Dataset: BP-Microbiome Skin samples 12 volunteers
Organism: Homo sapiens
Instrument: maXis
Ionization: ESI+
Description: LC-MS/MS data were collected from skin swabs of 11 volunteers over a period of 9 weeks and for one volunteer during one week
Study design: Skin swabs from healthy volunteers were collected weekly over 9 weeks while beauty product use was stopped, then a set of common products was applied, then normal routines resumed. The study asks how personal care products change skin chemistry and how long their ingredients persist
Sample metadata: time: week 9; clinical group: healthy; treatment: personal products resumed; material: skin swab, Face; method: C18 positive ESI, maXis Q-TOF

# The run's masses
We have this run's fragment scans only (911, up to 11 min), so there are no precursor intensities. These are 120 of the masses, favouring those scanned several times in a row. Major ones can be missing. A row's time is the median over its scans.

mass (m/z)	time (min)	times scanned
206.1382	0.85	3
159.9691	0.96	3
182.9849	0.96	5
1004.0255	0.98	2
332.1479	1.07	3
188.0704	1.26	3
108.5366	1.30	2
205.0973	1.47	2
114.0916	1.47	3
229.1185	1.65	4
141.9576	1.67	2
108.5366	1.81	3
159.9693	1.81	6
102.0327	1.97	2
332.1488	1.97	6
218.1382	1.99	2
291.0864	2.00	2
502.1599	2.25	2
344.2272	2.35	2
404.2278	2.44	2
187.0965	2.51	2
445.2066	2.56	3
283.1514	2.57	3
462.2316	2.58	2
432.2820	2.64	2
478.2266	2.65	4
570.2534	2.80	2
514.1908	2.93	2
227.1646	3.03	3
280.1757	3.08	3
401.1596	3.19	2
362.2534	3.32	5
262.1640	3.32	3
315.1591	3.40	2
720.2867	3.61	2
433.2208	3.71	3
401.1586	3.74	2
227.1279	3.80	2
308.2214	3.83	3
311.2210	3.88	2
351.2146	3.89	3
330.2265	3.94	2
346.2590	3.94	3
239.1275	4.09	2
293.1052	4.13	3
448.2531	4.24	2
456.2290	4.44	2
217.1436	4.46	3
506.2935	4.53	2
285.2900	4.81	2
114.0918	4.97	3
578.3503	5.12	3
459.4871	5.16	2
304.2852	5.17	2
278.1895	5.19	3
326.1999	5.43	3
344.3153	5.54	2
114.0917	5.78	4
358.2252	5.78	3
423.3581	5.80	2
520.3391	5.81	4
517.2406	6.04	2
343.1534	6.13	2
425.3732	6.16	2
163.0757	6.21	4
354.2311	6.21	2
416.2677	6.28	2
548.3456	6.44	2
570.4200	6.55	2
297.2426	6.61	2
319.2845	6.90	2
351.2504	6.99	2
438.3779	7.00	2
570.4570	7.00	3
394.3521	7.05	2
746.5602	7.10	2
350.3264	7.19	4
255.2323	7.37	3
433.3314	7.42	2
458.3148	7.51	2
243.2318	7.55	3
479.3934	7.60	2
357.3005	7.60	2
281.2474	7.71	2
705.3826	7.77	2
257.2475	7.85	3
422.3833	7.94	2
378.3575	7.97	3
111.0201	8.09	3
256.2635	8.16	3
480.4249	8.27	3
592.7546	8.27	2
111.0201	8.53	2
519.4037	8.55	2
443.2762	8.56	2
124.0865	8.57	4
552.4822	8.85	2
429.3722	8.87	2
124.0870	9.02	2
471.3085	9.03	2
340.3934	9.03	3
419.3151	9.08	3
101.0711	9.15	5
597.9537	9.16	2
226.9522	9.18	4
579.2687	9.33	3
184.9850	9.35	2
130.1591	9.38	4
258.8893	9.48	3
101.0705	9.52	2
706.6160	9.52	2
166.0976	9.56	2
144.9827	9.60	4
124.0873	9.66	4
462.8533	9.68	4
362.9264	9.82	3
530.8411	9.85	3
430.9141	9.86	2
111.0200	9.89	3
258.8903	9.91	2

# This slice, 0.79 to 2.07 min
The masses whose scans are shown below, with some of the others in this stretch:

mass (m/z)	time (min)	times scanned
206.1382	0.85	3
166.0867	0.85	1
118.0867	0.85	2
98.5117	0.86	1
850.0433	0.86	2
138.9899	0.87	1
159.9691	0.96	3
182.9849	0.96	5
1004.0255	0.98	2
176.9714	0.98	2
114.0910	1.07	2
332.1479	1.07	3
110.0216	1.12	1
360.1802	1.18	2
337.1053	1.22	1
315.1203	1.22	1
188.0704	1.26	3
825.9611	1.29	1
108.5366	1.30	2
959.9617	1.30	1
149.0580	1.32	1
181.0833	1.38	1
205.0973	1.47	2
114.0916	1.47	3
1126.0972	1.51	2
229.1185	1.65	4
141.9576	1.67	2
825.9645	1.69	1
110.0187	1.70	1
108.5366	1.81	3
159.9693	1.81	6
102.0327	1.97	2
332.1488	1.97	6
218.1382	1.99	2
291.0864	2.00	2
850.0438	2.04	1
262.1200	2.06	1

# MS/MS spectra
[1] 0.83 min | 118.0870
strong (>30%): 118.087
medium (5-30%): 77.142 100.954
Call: The ion is C5H12NO2+. A better scan would help confirm this.

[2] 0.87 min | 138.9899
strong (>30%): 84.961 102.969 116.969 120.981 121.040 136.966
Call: Reads as inorganic or metal-containing ion. (p = 0.80)

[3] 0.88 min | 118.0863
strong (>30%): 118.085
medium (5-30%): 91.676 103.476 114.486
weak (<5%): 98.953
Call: The ion is C5H12NO2+. A better scan would help confirm this.

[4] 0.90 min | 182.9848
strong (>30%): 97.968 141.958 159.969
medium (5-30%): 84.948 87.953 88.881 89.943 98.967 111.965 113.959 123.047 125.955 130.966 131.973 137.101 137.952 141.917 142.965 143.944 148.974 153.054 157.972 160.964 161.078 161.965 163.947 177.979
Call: Reads as inorganic or metal-containing ion. A better scan would help confirm this. (p = 0.78)

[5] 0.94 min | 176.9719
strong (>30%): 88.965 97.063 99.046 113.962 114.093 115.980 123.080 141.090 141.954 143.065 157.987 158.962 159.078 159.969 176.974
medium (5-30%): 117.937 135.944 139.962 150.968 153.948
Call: Neutral losses: H2O to 158.962. Tentative composition CH7O6P2+. Much of the strong signal is not assigned to this ion.

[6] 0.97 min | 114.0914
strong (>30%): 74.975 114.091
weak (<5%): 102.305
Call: The ion is C6H12NO+. A better scan would help confirm this.

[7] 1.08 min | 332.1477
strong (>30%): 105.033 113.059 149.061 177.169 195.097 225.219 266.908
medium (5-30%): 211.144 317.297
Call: The ion is C18H22NO5+. A better scan would help confirm this.

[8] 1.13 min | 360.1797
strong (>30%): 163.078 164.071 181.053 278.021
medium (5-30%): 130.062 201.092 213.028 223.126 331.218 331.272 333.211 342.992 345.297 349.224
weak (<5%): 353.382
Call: Tentative composition C20H26NO5+. A better scan would help confirm this. Much of the strong signal is not assigned to this ion.

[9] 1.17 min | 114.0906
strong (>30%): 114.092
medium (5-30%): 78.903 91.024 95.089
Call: Tentative composition C6H12NO+. A better scan would help confirm this.

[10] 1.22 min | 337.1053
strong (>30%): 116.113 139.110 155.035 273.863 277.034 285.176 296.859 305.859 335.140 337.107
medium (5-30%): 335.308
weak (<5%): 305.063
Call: Tentative composition C18H18NaO5+. Another ion of the same compound would help confirm this. Much of the strong signal is not assigned to this ion.

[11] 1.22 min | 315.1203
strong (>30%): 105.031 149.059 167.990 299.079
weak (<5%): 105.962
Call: Likely formula C16H20O5 ([M+Na]+, ion C16H20NaO5+). (p = 0.72). Class: Benzene and substituted derivatives.
Possible structures for C16H20O5 [M+Na]+ (probability):
2-[2-(2-prop-2-ynoxyethoxy)ethoxy]ethyl benzoate, C#CCOCCOCCOCCOC(=O)c1ccccc1, p=0.47
none of these, p=0.53

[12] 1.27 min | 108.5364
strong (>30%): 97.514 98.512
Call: Reads as inorganic or metal-containing ion. A better scan would help confirm this. (p = 0.57)

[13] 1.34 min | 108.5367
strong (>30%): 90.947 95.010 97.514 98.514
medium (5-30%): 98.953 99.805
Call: Reads as inorganic or metal-containing ion. A better scan would help confirm this. (p = 0.78)

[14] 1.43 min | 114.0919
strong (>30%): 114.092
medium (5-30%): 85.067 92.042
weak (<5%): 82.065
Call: The ion is C6H12NO+. A better scan would help confirm this.

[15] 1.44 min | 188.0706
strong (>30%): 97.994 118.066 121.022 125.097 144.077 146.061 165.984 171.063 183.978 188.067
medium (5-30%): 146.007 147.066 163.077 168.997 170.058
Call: Neutral losses: C2H2O to 146.061. By mass alone: 125.097 C8H13O+, 118.066 C8H8N+. No confident formula. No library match.

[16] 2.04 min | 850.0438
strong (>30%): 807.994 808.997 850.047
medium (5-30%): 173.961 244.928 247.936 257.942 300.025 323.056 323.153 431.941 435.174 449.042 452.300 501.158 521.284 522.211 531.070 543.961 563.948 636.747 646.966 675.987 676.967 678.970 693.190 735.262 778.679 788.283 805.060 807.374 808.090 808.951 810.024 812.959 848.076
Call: Neutral losses: C3H6 to 807.994, C8H13NO5 to 646.966. No confident formula. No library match.

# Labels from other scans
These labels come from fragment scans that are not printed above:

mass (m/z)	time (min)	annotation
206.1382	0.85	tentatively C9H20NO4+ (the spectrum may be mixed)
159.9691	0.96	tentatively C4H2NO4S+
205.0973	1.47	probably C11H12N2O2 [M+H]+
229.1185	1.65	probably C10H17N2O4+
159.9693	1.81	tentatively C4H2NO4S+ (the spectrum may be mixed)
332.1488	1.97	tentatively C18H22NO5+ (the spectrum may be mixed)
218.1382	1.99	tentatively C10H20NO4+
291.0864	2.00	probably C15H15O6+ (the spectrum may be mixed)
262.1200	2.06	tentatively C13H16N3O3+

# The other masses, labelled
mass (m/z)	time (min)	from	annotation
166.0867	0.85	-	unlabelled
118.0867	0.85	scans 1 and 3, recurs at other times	probably C5H12NO2+ (perhaps background, or a peak's tail)
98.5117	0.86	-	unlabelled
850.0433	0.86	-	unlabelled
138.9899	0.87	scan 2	probably an inorganic or metal-containing ion
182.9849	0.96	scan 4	probably an inorganic or metal-containing ion
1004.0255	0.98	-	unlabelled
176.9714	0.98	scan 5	tentatively CH7O6P2+ (the spectrum may be mixed)
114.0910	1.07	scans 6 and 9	probably C6H12NO+
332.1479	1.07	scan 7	probably C18H22NO5+
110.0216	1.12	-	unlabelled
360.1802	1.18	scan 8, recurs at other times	tentatively C20H26NO5+ (the spectrum may be mixed) (perhaps background, or a peak's tail)
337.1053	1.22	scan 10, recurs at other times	tentatively C18H18NaO5+ (the spectrum may be mixed) (perhaps background, or a peak's tail)
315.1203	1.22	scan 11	probably C16H20O5 [M+Na]+
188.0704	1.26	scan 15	unlabelled
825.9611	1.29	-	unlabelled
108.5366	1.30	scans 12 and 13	probably an inorganic or metal-containing ion
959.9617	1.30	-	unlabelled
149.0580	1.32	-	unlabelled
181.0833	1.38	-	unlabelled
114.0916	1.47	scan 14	probably C6H12NO+
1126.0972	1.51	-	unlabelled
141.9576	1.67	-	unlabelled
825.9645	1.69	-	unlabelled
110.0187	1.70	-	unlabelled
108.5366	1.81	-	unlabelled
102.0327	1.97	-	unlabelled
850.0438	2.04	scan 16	unlabelled